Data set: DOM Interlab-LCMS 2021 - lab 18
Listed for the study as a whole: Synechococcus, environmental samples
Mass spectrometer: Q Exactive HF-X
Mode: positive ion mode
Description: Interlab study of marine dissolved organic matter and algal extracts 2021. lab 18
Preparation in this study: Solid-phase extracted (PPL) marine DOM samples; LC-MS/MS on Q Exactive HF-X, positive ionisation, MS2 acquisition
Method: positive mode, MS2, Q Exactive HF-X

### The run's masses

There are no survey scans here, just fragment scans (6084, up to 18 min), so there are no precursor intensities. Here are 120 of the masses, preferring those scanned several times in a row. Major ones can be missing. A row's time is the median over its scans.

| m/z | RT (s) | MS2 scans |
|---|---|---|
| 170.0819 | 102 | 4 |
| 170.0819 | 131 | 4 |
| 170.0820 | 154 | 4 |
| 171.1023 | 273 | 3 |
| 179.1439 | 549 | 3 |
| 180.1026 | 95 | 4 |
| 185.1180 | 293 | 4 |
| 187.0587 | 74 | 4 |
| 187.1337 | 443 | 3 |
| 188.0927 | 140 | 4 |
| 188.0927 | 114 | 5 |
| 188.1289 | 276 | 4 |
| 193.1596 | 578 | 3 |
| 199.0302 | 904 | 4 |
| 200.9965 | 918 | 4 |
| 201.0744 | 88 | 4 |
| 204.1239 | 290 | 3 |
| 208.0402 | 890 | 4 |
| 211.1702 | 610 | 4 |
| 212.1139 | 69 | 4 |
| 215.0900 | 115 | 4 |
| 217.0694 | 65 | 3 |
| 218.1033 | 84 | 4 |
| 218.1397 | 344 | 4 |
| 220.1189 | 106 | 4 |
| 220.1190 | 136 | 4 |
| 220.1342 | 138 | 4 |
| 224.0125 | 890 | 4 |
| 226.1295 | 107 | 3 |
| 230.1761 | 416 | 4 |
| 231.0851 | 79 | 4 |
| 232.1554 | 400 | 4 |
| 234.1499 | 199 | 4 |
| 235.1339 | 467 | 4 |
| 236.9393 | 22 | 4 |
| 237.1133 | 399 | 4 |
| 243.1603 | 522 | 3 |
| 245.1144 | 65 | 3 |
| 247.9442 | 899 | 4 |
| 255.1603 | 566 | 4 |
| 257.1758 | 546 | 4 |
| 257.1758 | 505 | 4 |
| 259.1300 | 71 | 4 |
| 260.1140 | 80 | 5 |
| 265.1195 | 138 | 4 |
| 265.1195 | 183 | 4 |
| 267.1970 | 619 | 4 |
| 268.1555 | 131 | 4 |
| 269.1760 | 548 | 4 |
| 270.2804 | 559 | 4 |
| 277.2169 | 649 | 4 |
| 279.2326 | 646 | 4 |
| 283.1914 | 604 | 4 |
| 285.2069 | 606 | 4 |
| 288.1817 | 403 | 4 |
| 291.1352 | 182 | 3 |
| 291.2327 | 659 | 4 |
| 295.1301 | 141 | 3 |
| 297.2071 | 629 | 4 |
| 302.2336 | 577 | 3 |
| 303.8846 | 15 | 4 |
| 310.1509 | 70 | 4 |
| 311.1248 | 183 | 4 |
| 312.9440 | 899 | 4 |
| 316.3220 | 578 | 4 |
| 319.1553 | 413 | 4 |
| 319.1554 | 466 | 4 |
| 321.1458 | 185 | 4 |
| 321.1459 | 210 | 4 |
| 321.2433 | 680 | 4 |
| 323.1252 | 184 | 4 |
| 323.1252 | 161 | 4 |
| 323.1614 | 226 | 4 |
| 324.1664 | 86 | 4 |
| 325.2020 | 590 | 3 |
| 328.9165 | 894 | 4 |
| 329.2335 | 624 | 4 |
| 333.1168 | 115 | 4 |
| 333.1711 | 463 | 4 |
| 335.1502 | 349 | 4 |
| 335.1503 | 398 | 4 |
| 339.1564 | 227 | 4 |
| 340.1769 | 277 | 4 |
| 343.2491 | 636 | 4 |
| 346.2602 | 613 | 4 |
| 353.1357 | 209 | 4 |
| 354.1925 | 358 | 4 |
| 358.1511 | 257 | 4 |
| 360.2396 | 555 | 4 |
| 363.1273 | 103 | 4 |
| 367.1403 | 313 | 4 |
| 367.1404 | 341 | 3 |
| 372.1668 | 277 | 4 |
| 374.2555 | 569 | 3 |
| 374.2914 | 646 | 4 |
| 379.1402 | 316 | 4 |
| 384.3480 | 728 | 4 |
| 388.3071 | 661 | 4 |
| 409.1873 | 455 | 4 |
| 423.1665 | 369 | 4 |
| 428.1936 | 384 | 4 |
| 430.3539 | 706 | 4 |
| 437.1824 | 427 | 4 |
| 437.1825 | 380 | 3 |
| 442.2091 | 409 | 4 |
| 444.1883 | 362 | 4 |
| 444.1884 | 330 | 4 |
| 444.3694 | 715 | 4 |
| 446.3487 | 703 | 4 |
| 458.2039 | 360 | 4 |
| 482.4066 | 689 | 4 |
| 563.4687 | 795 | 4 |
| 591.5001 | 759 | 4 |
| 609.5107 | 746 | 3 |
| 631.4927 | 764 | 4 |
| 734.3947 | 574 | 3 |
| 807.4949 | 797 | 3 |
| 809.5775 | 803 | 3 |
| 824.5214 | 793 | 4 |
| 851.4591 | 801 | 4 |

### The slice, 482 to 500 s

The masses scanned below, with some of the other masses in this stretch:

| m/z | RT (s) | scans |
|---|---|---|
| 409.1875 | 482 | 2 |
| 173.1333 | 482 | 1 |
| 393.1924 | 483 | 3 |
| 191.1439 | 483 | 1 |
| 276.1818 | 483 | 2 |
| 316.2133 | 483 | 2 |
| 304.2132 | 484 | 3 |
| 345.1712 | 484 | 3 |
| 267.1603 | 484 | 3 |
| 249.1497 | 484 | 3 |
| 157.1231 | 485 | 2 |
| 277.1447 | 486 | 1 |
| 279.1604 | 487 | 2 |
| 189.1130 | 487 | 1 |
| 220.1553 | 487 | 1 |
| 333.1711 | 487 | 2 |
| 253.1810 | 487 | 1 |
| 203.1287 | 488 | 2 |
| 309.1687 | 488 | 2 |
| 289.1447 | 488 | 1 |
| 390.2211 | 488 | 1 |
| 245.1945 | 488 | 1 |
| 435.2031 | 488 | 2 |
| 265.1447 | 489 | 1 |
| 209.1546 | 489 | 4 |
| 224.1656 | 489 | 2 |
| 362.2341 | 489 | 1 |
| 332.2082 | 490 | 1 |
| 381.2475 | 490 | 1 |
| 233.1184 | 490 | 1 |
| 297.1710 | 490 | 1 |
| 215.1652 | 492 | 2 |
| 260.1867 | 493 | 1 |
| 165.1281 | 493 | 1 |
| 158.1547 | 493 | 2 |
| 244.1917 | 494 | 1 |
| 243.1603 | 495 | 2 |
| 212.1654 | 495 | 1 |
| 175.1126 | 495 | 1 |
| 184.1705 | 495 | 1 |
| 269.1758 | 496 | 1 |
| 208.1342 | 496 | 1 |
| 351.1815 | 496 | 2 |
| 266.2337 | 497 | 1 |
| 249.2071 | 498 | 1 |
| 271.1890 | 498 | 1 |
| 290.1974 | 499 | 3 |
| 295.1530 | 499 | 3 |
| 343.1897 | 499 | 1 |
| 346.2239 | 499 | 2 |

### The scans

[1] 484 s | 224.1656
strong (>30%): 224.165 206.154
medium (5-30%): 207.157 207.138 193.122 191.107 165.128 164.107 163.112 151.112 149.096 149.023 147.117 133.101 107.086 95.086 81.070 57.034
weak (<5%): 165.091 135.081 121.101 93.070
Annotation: Ion formula C13H22NO2+; adduct and structure open. Confidence 1.00.
Fragment ions: m/z 224.165 C13H22NO2+ precursor | m/z 207.138 C13H19O2+ (NH3 lost) | m/z 206.154 C13H20NO+ (H2O lost) | m/z 193.122 C12H17O2+ (CH5N lost) | m/z 165.128 C11H17O+ (C2H5NO lost) | m/z 165.091 C10H13O2+ (C3H9N lost) | m/z 164.107 C10H14NO+ (C3H8O lost) | m/z 163.112 C11H15O+ (C2H7NO lost) | m/z 151.112 C10H15O+ (C3H7NO lost) | m/z 149.096 C10H13O+ (C3H9NO lost) | m/z 147.117 C11H15+ (C2H7NO2 lost) | m/z 135.081 C9H11O+ (C4H11NO lost) | m/z 133.101 C10H13+ (C3H9NO2 lost) | m/z 121.101 C9H13+ (C4H9NO2 lost) | m/z 107.086 C8H11+ (C5H11NO2 lost) | m/z 95.086 C7H11+ (C6H11NO2 lost) | m/z 93.070 C7H9+ (C6H13NO2 lost) | m/z 81.070 C6H9+ (C7H13NO2 lost) | m/z 57.034 C3H5O+ (C10H17NO lost)

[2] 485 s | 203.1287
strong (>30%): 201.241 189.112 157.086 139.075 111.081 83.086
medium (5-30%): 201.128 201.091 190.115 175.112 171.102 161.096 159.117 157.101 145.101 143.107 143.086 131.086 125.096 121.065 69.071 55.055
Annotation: C10H19O4+; most likely C10H18O4 as [M+H]+. No structure assigned. Confidence 0.92.
Fragment ions: m/z 189.112 C9H17O4+ (CH2 lost) | m/z 171.102 C9H15O3+ (CH4O lost) | m/z 157.086 C8H13O3+ (C2H6O lost) | m/z 143.107 C8H15O2+ (C2H4O2 lost) | m/z 139.075 C8H11O2+ | m/z 131.086 C10H11+ | m/z 125.096 C8H13O+ (C2H6O3 lost) | m/z 121.065 C8H9O+ | m/z 111.081 C7H11O+ (C3H8O3 lost) | m/z 83.086 C6H11+ (C4H8O4 lost) | m/z 69.071 C5H9+ (C5H10O4 lost) | m/z 55.055 C4H7+ (C6H12O4 lost)
Ranked candidates for C10H18O4 [M+H]+: Dimethyl suberate, COC(=O)CCCCCCC(=O)OC, p=10% | other, p=90%

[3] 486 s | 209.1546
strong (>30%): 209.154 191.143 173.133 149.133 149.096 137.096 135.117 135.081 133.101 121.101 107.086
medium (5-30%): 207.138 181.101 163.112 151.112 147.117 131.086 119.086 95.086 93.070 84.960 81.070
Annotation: Ion formula C13H21O2+; adduct and structure open. Confidence 1.00.
Fragment ions: m/z 209.154 C13H21O2+ precursor | m/z 191.143 C13H19O+ (H2O lost) | m/z 173.133 C13H17+ (2 H2O lost) | m/z 163.112 C11H15O+ (C2H6O lost) | m/z 151.112 C10H15O+ (C3H6O lost) | m/z 149.133 C11H17+ (C2H4O2 lost) | m/z 149.096 C10H13O+ (C3H8O lost) | m/z 147.117 C11H15+ (C2H6O2 lost) | m/z 137.096 C9H13O+ (C4H8O lost) | m/z 135.117 C10H15+ (C3H6O2 lost) | m/z 135.081 C9H11O+ (C4H10O lost) | m/z 133.101 C10H13+ (C3H8O2 lost) | m/z 131.086 C10H11+ | m/z 121.101 C9H13+ (C4H8O2 lost) | m/z 119.086 C9H11+ (C4H10O2 lost) | m/z 107.086 C8H11+ (C5H10O2 lost) | m/z 95.086 C7H11+ (C6H10O2 lost) | m/z 93.070 C7H9+ (C6H12O2 lost) | m/z 81.070 C6H9+ (C7H12O2 lost)

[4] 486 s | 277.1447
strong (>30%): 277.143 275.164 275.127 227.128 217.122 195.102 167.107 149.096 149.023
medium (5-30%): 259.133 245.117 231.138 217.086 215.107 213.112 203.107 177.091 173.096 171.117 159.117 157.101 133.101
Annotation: C16H21O4+; most likely C16H20O4 as [M+H]+. No structure assigned. Confidence 0.83.
Fragment ions: m/z 277.143 C16H21O4+ precursor | m/z 259.133 C16H19O3+ (H2O lost) | m/z 245.117 C15H17O3+ (CH4O lost) | m/z 231.138 C15H19O2+ (CH2O2 lost) | m/z 227.128 C12H19O4+ (C4H2 lost) | m/z 217.122 C14H17O2+ (C2H4O2 lost) | m/z 217.086 C13H13O3+ (C3H8O lost) | m/z 215.107 C14H15O2+ (C2H6O2 lost) | m/z 213.112 C11H17O4+ (C5H4 lost) | m/z 203.107 C13H15O2+ (C3H6O2 lost) | m/z 195.102 C11H15O3+ (C5H6O lost) | m/z 177.091 C11H13O2+ (C5H8O2 lost) | m/z 173.096 C12H13O+ (C4H8O3 lost) | m/z 171.117 C13H15+ (C3H6O4 lost) | m/z 167.107 C10H15O2+ (C6H6O2 lost) | m/z 159.117 C12H15+ (C4H6O4 lost) | m/z 157.101 C12H13+ (C4H8O4 lost) | m/z 149.096 C10H13O+ (C6H8O3 lost) | m/z 149.023 C8H5O3+ (C8H16O lost) | m/z 133.101 C10H13+ (C6H8O4 lost)

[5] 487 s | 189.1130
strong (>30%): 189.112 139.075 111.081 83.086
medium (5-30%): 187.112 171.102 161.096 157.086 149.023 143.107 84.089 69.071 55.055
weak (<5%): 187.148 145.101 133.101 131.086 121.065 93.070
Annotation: Ion formula C9H17O4+; adduct and structure open. Possibly formed in the source. Confidence 1.00.
Fragment ions: m/z 189.112 C9H17O4+ precursor | m/z 171.102 C9H15O3+ (H2O lost) | m/z 157.086 C8H13O3+ (CH4O lost) | m/z 143.107 C8H15O2+ (CH2O2 lost) | m/z 139.075 C8H11O2+ | m/z 121.065 C8H9O+ | m/z 111.081 C7H11O+ (C2H6O3 lost) | m/z 93.070 C7H9+ | m/z 83.086 C6H11+ (C3H6O4 lost) | m/z 69.071 C5H9+ (C4H8O4 lost) | m/z 55.055 C4H7+ (C5H10O4 lost)

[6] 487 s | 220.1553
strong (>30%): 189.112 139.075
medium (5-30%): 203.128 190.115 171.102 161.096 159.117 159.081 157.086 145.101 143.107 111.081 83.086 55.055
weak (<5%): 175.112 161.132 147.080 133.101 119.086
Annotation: Elutes with scan 2, and together they fit one molecule, C10H18O4, as [M+H]+ there and [M+NH4]+ here. So this ion is probably C10H22NO4+.
Fragment ions: m/z 203.128 C10H19O4+ (NH3 lost) | m/z 189.112 C9H17O4+ (CH5N lost) | m/z 171.102 C9H15O3+ | m/z 157.086 C8H13O3+ | m/z 143.107 C8H15O2+ (C2H7NO2 lost) | m/z 139.075 C8H11O2+ | m/z 119.086 C9H11+ | m/z 111.081 C7H11O+ | m/z 83.086 C6H11+ (C4H11NO4 lost) | m/z 55.055 C4H7+ (C6H15NO4 lost)
Ranked candidates for C10H18O4 [M+NH4]+: Dimethyl suberate, COC(=O)CCCCCCC(=O)OC, p=43% | COC(=O)CCCCCCCC(=O)O, p=4% | Sebacic acid, O=C(O)CCCCCCCCC(=O)O, p=3% | other, p=50%

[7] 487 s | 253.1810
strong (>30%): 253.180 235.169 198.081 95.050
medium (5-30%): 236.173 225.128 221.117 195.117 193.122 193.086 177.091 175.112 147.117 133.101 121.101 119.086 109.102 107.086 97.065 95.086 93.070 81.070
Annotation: Ion formula C15H25O3+; adduct and structure open. Confidence 1.00.
Fragment ions: m/z 253.180 C15H25O3+ precursor | m/z 235.169 C15H23O2+ (H2O lost) | m/z 193.122 C12H17O2+ (C3H8O lost) | m/z 175.112 C12H15O+ | m/z 147.117 C11H15+ (C4H10O3 lost) | m/z 133.101 C10H13+ (C5H12O3 lost) | m/z 121.101 C9H13+ (C6H12O3 lost) | m/z 119.086 C9H11+ (C6H14O3 lost) | m/z 109.102 C8H13+ (C7H12O3 lost) | m/z 107.086 C8H11+ (C7H14O3 lost) | m/z 97.065 C6H9O+ (C9H16O2 lost) | m/z 95.086 C7H11+ (C8H14O3 lost) | m/z 95.050 C6H7O+ (C9H18O2 lost) | m/z 93.070 C7H9+ (C8H16O3 lost) | m/z 81.070 C6H9+ (C9H16O3 lost)

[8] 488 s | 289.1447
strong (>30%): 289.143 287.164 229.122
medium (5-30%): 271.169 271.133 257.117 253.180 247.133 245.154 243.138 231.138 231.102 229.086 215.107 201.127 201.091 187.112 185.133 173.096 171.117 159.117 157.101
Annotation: Ion formula C17H21O4+; adduct and structure open. Confidence 0.99.
Fragment ions: m/z 289.143 C17H21O4+ precursor | m/z 271.133 C17H19O3+ (H2O lost) | m/z 257.117 C16H17O3+ (CH4O lost) | m/z 247.133 C15H19O3+ (C2H2O lost) | m/z 245.154 C16H21O2+ (CO2 lost) | m/z 243.138 C16H19O2+ (CH2O2 lost) | m/z 231.138 C15H19O2+ (C2H2O2 lost) | m/z 231.102 C14H15O3+ (C3H6O lost) | m/z 229.122 C15H17O2+ (C2H4O2 lost) | m/z 229.086 C14H13O3+ (C3H8O lost) | m/z 215.107 C14H15O2+ (C3H6O2 lost) | m/z 201.127 C14H17O+ (C3H4O3 lost) | m/z 201.091 C13H13O2+ (C4H8O2 lost) | m/z 187.112 C13H15O+ (C4H6O3 lost) | m/z 185.133 C14H17+ (C3H4O4 lost) | m/z 173.096 C12H13O+ (C5H8O3 lost) | m/z 171.117 C13H15+ (C4H6O4 lost) | m/z 159.117 C12H15+ (C5H6O4 lost) | m/z 157.101 C12H13+ (C5H8O4 lost)

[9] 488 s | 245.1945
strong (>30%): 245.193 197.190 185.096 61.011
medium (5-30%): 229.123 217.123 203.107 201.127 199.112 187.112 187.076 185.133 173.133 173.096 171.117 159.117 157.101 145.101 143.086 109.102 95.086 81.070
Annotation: Precursor loses CH4S to 197.190.

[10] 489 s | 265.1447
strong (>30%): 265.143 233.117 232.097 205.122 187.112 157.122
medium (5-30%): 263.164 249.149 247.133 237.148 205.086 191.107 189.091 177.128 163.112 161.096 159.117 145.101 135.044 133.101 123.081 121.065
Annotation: C15H21O4+; most likely C15H20O4 as [M+H]+. No structure assigned. Confidence 0.83.
Fragment ions: m/z 265.143 C15H21O4+ precursor | m/z 247.133 C15H19O3+ (H2O lost) | m/z 237.148 C14H21O3+ (CO lost) | m/z 233.117 C14H17O3+ (CH4O lost) | m/z 205.122 C13H17O2+ (C2H4O2 lost) | m/z 205.086 C12H13O3+ (C3H8O lost) | m/z 191.107 C12H15O2+ (C3H6O2 lost) | m/z 189.091 C12H13O2+ (C3H8O2 lost) | m/z 187.112 C13H15O+ (C2H6O3 lost) | m/z 177.128 C12H17O+ (C3H4O3 lost) | m/z 163.112 C11H15O+ (C4H6O3 lost) | m/z 161.096 C11H13O+ (C4H8O3 lost) | m/z 159.117 C12H15+ (C3H6O4 lost) | m/z 157.122 C9H17O2+ (C6H4O2 lost) | m/z 145.101 C11H13+ (C4H8O4 lost) | m/z 135.044 C8H7O2+ (C7H14O2 lost) | m/z 133.101 C10H13+ (C5H8O4 lost) | m/z 123.081 C8H11O+ (C7H10O3 lost) | m/z 121.065 C8H9O+ (C7H12O3 lost)

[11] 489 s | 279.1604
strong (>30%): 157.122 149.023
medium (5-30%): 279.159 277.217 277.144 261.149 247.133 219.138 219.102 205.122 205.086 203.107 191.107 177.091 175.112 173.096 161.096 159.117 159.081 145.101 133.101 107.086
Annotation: C16H23O4+; most likely C16H22O4 as [M+H]+. No structure assigned. Confidence 1.00.
Fragment ions: m/z 279.159 C16H23O4+ precursor | m/z 261.149 C16H21O3+ (H2O lost) | m/z 247.133 C15H19O3+ (CH4O lost) | m/z 219.138 C14H19O2+ (C2H4O2 lost) | m/z 219.102 C13H15O3+ (C3H8O lost) | m/z 205.122 C13H17O2+ (C3H6O2 lost) | m/z 205.086 C12H13O3+ (C4H10O lost) | m/z 203.107 C13H15O2+ (C3H8O2 lost) | m/z 191.107 C12H15O2+ (C4H8O2 lost) | m/z 177.091 C11H13O2+ (C5H10O2 lost) | m/z 175.112 C12H15O+ (C4H8O3 lost) | m/z 173.096 C12H13O+ (C4H10O3 lost) | m/z 161.096 C11H13O+ (C5H10O3 lost) | m/z 159.117 C12H15+ (C4H8O4 lost) | m/z 159.081 C11H11O+ (C5H12O3 lost) | m/z 157.122 C9H17O2+ (C7H6O2 lost) | m/z 149.023 C8H5O3+ (C8H18O lost) | m/z 145.101 C11H13+ (C5H10O4 lost) | m/z 133.101 C10H13+ (C6H10O4 lost) | m/z 107.086 C8H11+ (C8H12O4 lost)
Ranked candidates for C16H22O4 [M+H]+: Dibutyl phthalate, CCCCOC(=O)c1ccccc1C(=O)OCCCC, p=12% | 2-heptanoyloxyethyl benzoate, CCCCCCC(=O)OCCOC(=O)c1ccccc1, p=4% | other, p=84%

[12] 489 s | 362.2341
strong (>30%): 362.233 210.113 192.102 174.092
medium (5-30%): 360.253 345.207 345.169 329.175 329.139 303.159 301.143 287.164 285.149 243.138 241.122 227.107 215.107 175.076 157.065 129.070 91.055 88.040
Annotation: Ion formula C21H32NO4+; adduct and structure open. Confidence 0.96.
Fragment ions: m/z 362.233 C21H32NO4+ precursor | m/z 345.207 C21H29O4+ (NH3 lost) | m/z 303.159 C18H23O4+ (C3H9N lost) | m/z 287.164 C18H23O3+ (C3H9NO lost) | m/z 285.149 C18H21O3+ | m/z 243.138 C16H19O2+ (C5H13NO2 lost) | m/z 215.107 C14H15O2+ (C7H17NO2 lost) | m/z 210.113 C11H16NO3+ (C10H16O lost) | m/z 192.102 C11H14NO2+ (C10H18O2 lost) | m/z 175.076 C11H11O2+ (C10H21NO2 lost) | m/z 174.092 C11H12NO+ (C10H20O3 lost) | m/z 157.065 C11H9O+ | m/z 129.070 C10H9+ | m/z 91.055 C7H7+ | m/z 88.040 C3H6NO2+

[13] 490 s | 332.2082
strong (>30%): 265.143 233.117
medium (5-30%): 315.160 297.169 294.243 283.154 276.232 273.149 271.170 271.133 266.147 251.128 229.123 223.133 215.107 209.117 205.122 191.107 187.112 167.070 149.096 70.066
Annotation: C16H30NO6+; most likely C16H26O6 as [M+NH4]+. No structure assigned. Confidence 0.98.
Fragment ions: m/z 297.169 C16H25O5+ (H2O + NH3 lost) | m/z 283.154 C15H23O5+ | m/z 265.143 C15H21O4+ | m/z 251.128 C14H19O4+ | m/z 233.117 C14H17O3+ | m/z 229.123 C15H17O2+ | m/z 223.133 C13H19O3+ | m/z 215.107 C14H15O2+ | m/z 205.122 C13H17O2+ | m/z 187.112 C13H15O+ | m/z 167.070 C9H11O3+ | m/z 149.096 C10H13O+

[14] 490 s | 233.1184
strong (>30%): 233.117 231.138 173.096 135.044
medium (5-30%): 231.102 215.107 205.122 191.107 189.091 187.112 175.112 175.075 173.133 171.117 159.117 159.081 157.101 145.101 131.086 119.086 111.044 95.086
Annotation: Ion formula C14H17O3+; adduct and structure open. Confidence 1.00.
Fragment ions: m/z 233.117 C14H17O3+ precursor | m/z 215.107 C14H15O2+ (H2O lost) | m/z 205.122 C13H17O2+ (CO lost) | m/z 191.107 C12H15O2+ (C2H2O lost) | m/z 189.091 C12H13O2+ (C2H4O lost) | m/z 187.112 C13H15O+ (CH2O2 lost) | m/z 175.112 C12H15O+ (C2H2O2 lost) | m/z 175.075 C11H11O2+ (C3H6O lost) | m/z 173.096 C12H13O+ (C2H4O2 lost) | m/z 171.117 C13H15+ (CH2O3 lost) | m/z 159.117 C12H15+ (C2H2O3 lost) | m/z 159.081 C11H11O+ (C3H6O2 lost) | m/z 157.101 C12H13+ (C2H4O3 lost) | m/z 145.101 C11H13+ (C3H4O3 lost) | m/z 135.044 C8H7O2+ (C6H10O lost) | m/z 131.086 C10H11+ (C4H6O3 lost) | m/z 119.086 C9H11+ (C5H6O3 lost) | m/z 111.044 C6H7O2+ (C8H10O lost) | m/z 95.086 C7H11+ (C7H6O3 lost)

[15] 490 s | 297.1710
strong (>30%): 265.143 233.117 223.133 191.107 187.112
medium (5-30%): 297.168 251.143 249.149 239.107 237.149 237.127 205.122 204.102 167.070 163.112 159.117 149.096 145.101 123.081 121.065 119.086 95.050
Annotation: Appears at about the same time as scan 13, and the two masses fit one molecule, C16H26O6, as [M+NH4]+ there and [M+H-H2O]+ here. The ion is then C16H25O5+.
Fragment ions: m/z 297.168 C16H25O5+ precursor | m/z 265.143 C15H21O4+ (CH4O lost) | m/z 249.149 C15H21O3+ (CH4O2 lost) | m/z 237.149 C14H21O3+ (C2H4O2 lost) | m/z 233.117 C14H17O3+ | m/z 223.133 C13H19O3+ (C3H6O2 lost) | m/z 205.122 C13H17O2+ (C3H8O3 lost) | m/z 191.107 C12H15O2+ (C4H10O3 lost) | m/z 187.112 C13H15O+ | m/z 167.070 C9H11O3+ (C7H14O2 lost) | m/z 163.112 C11H15O+ (C5H10O4 lost) | m/z 159.117 C12H15+ (C4H10O5 lost) | m/z 149.096 C10H13O+ (C6H12O4 lost) | m/z 145.101 C11H13+ (C5H12O5 lost) | m/z 123.081 C8H11O+ (C8H14O4 lost) | m/z 121.065 C8H9O+ (C8H16O4 lost) | m/z 119.086 C9H11+ (C7H14O5 lost) | m/z 95.050 C6H7O+
Ranked candidates for C16H24O5 [M+H]+: COC(=O)CCCCc1oc(CCC(=O)OC)c(C)c1C, p=15% | CCCCCc1oc(CCC(=O)OC)c(C(=O)OC)c1C, p=7% | methyl 5-[5-(5-methoxy-5-oxopentyl)furan-2-yl]pentanoate, COC(=O)CCCCc1ccc(CCCCC(=O)OC)o1, p=4% | 7-O-Methylpseudomajucin, COC12CC34CC(=O)OC3(CC(O)C4C)C(C)(CO1)C2C, p=3% | other, p=71%

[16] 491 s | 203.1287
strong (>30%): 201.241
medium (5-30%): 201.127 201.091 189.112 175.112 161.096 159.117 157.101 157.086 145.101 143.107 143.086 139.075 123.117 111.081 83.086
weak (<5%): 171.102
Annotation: C10H19O4+; most likely C10H18O4 as [M+H]+. No structure assigned.

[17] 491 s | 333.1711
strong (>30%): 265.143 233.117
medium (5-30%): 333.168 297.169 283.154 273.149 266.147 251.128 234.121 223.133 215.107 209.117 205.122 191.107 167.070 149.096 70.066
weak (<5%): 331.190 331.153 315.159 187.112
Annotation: Ion formula C19H25O5+; adduct and structure open. Confidence 0.99.
Fragment ions: m/z 333.168 C19H25O5+ precursor | m/z 315.159 C19H23O4+ (H2O lost) | m/z 283.154 C15H23O5+ (C4H2 lost) | m/z 273.149 C17H21O3+ (C2H4O2 lost) | m/z 265.143 C15H21O4+ (C4H4O lost) | m/z 251.128 C14H19O4+ (C5H6O lost) | m/z 233.117 C14H17O3+ (C5H8O2 lost) | m/z 223.133 C13H19O3+ (C6H6O2 lost) | m/z 215.107 C14H15O2+ (C5H10O3 lost) | m/z 209.117 C12H17O3+ (C7H8O2 lost) | m/z 205.122 C13H17O2+ (C6H8O3 lost) | m/z 191.107 C12H15O2+ (C7H10O3 lost) | m/z 187.112 C13H15O+ (C6H10O4 lost) | m/z 167.070 C9H11O3+ (C10H14O2 lost) | m/z 149.096 C10H13O+ (C9H12O4 lost)

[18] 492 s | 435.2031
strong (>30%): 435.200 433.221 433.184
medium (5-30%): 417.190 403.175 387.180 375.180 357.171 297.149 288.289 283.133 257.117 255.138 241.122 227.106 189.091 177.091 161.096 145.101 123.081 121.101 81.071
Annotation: Precursor loses CH4O to 403.175, C2H4O2 to 375.180, C6H12O6 to 255.138. Small ions: 145.101 C11H13+, 121.101 C9H13+, 81.071 C6H9+.

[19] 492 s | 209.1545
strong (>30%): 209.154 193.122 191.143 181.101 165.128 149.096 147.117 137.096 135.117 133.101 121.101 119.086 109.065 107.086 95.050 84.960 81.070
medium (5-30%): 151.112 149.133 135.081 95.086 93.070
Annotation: Ion formula C13H21O2+; adduct and structure open. Confidence 1.00.
Fragment ions: m/z 209.154 C13H21O2+ precursor | m/z 193.122 C12H17O2+ (CH4 lost) | m/z 191.143 C13H19O+ (H2O lost) | m/z 165.128 C11H17O+ (C2H4O lost) | m/z 151.112 C10H15O+ (C3H6O lost) | m/z 149.133 C11H17+ (C2H4O2 lost) | m/z 149.096 C10H13O+ (C3H8O lost) | m/z 147.117 C11H15+ (C2H6O2 lost) | m/z 137.096 C9H13O+ (C4H8O lost) | m/z 135.117 C10H15+ (C3H6O2 lost) | m/z 135.081 C9H11O+ (C4H10O lost) | m/z 133.101 C10H13+ (C3H8O2 lost) | m/z 121.101 C9H13+ (C4H8O2 lost) | m/z 119.086 C9H11+ (C4H10O2 lost) | m/z 109.065 C7H9O+ (C6H12O lost) | m/z 107.086 C8H11+ (C5H10O2 lost) | m/z 95.086 C7H11+ (C6H10O2 lost) | m/z 95.050 C6H7O+ (C7H14O lost) | m/z 93.070 C7H9+ (C6H12O2 lost) | m/z 81.070 C6H9+ (C7H12O2 lost)

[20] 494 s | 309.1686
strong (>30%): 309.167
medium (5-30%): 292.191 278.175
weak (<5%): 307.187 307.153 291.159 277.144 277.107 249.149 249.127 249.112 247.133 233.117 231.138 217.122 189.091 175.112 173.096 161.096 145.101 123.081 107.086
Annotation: C15H26NaO5+; most likely C15H26O5 as [M+Na]+. No structure assigned. Confidence 0.88.
Fragment ions: m/z 309.167 C15H26NaO5+ precursor | m/z 291.159 C15H24NaO4+ (H2O lost) | m/z 249.149 C15H21O3+ | m/z 249.112 C12H18NaO4+ (C3H8O lost) | m/z 231.138 C15H19O2+ | m/z 217.122 C14H17O2+ | m/z 189.091 C12H13O2+ | m/z 175.112 C12H15O+ | m/z 173.096 C12H13O+ | m/z 161.096 C11H13O+ | m/z 145.101 C11H13+ | m/z 123.081 C8H11O+ (C7H15NaO4 lost) | m/z 107.086 C8H11+

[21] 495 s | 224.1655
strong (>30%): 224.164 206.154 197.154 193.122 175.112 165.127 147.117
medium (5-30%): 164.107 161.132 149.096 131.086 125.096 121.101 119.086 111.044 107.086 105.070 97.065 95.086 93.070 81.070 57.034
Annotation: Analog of Methyl jasmonate (CCC=CCC1C(=O)CCC1CC(=O)OC); mass difference -0.9840, +HN -O. That gives C13H21NO2 ([M+H]+). Treat the relationship as a lead only.
Fragment ions: m/z 224.164 C13H22NO2+ precursor | m/z 206.154 C13H20NO+ (H2O lost) | m/z 193.122 C12H17O2+ (CH5N lost) | m/z 175.112 C12H15O+ | m/z 165.127 C11H17O+ (C2H5NO lost) | m/z 164.107 C10H14NO+ (C3H8O lost) | m/z 161.132 C12H17+ (CH5NO2 lost) | m/z 149.096 C10H13O+ (C3H9NO lost) | m/z 147.117 C11H15+ (C2H7NO2 lost) | m/z 131.086 C10H11+ | m/z 121.101 C9H13+ (C4H9NO2 lost) | m/z 119.086 C9H11+ (C4H11NO2 lost) | m/z 107.086 C8H11+ (C5H11NO2 lost) | m/z 105.070 C8H9+ (C5H13NO2 lost) | m/z 97.065 C6H9O+ (C7H13NO lost) | m/z 95.086 C7H11+ (C6H11NO2 lost) | m/z 93.070 C7H9+ (C6H13NO2 lost) | m/z 81.070 C6H9+ (C7H13NO2 lost) | m/z 57.034 C3H5O+ (C10H17NO lost)

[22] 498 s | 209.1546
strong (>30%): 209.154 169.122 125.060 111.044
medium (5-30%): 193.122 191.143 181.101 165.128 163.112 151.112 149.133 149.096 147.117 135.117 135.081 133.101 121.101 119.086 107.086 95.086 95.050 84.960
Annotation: Ion formula C13H21O2+; adduct and structure open. Confidence 1.00.
Fragment ions: m/z 209.154 C13H21O2+ precursor | m/z 193.122 C12H17O2+ (CH4 lost) | m/z 191.143 C13H19O+ (H2O lost) | m/z 169.122 C10H17O2+ (C3H4 lost) | m/z 165.128 C11H17O+ (C2H4O lost) | m/z 163.112 C11H15O+ (C2H6O lost) | m/z 151.112 C10H15O+ (C3H6O lost) | m/z 149.133 C11H17+ (C2H4O2 lost) | m/z 149.096 C10H13O+ (C3H8O lost) | m/z 147.117 C11H15+ (C2H6O2 lost) | m/z 135.117 C10H15+ (C3H6O2 lost) | m/z 135.081 C9H11O+ (C4H10O lost) | m/z 133.101 C10H13+ (C3H8O2 lost) | m/z 125.060 C7H9O2+ (C6H12 lost) | m/z 121.101 C9H13+ (C4H8O2 lost) | m/z 119.086 C9H11+ (C4H10O2 lost) | m/z 111.044 C6H7O2+ (C7H14 lost) | m/z 107.086 C8H11+ (C5H10O2 lost) | m/z 95.086 C7H11+ (C6H10O2 lost) | m/z 95.050 C6H7O+ (C7H14O lost)

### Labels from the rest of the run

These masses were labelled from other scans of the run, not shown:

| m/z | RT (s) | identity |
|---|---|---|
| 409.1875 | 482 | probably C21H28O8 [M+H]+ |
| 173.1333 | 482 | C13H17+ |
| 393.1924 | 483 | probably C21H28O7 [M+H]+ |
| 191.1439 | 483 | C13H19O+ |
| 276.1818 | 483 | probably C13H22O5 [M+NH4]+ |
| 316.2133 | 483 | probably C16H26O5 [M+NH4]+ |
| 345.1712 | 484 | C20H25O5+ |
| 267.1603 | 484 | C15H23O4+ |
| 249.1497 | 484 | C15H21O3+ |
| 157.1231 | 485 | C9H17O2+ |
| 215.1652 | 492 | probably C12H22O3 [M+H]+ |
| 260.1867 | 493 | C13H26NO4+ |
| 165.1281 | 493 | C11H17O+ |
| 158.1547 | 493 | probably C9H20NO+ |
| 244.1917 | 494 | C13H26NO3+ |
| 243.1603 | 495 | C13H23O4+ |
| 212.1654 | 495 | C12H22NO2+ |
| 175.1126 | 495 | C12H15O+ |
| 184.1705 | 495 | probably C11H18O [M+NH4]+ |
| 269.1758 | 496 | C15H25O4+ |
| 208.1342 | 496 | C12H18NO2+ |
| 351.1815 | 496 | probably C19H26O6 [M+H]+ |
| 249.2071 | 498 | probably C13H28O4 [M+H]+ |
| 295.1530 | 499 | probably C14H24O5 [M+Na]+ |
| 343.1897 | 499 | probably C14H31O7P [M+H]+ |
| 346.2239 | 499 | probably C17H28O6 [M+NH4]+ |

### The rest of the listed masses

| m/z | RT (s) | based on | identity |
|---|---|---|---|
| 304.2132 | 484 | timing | probably [M+NH4]+ of the molecule that gives 309.1687 (C15H26O5) |
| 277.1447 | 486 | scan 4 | probably C16H20O4 [M+H]+ |
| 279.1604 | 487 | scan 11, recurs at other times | probably C16H22O4 [M+H]+ (perhaps background, or a peak's tail) |
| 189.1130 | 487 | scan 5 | C9H17O4+ |
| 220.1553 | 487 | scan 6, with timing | probably [M+NH4]+ of the molecule that gives 203.1287 (C10H18O4) |
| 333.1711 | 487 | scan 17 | C19H25O5+ |
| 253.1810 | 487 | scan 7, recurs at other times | C15H25O3+ (perhaps background, or a peak's tail) |
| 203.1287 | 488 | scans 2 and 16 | probably C10H18O4 [M+H]+ |
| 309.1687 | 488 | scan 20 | probably C15H26O5 [M+Na]+ |
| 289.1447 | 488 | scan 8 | C17H21O4+ |
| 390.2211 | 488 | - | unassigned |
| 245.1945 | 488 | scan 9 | unassigned |
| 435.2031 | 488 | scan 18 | unassigned |
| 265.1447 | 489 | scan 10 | probably C15H20O4 [M+H]+ |
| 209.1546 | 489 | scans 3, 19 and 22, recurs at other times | C13H21O2+ (perhaps background, or a peak's tail) |
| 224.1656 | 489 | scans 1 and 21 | probably C13H21NO2 [M+H]+ |
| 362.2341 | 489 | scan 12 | C21H32NO4+ |
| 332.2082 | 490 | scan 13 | probably C16H26O6 [M+NH4]+ |
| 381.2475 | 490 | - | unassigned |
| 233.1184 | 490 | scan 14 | C14H17O3+ |
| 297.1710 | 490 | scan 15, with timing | probably [M+H-H2O]+ of the molecule that gives 332.2082 (C16H26O6) |
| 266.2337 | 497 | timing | probably [M+NH4]+ of the molecule that gives 249.2071 (C13H28O4) |
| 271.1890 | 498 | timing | probably [M+Na]+ of the molecule that gives 249.2071 (C13H28O4) |
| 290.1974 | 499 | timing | probably [M+NH4]+ of the molecule that gives 295.1530 (C14H24O5) |

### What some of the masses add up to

- At 488 s, 2 masses probably come from one molecule, C10H18O4: 203.1287 [M+H]+ and 220.1553 [M+NH4]+.
- At 488 s, 2 masses probably come from one molecule, C15H26O5: 309.1687 [M+Na]+ and 304.2132 [M+NH4]+.
- At 490 s, 2 masses probably come from one molecule, C16H26O6: 332.2082 [M+NH4]+ and 297.1710 [M+H-H2O]+.
- At 498 s, 3 masses probably come from one molecule, C13H28O4: 249.2071 [M+H]+, 271.1890 [M+Na]+ and 266.2337 [M+NH4]+.
- At 499 s, 2 masses probably come from one molecule, C14H24O5: 295.1530 [M+Na]+ and 290.1974 [M+NH4]+.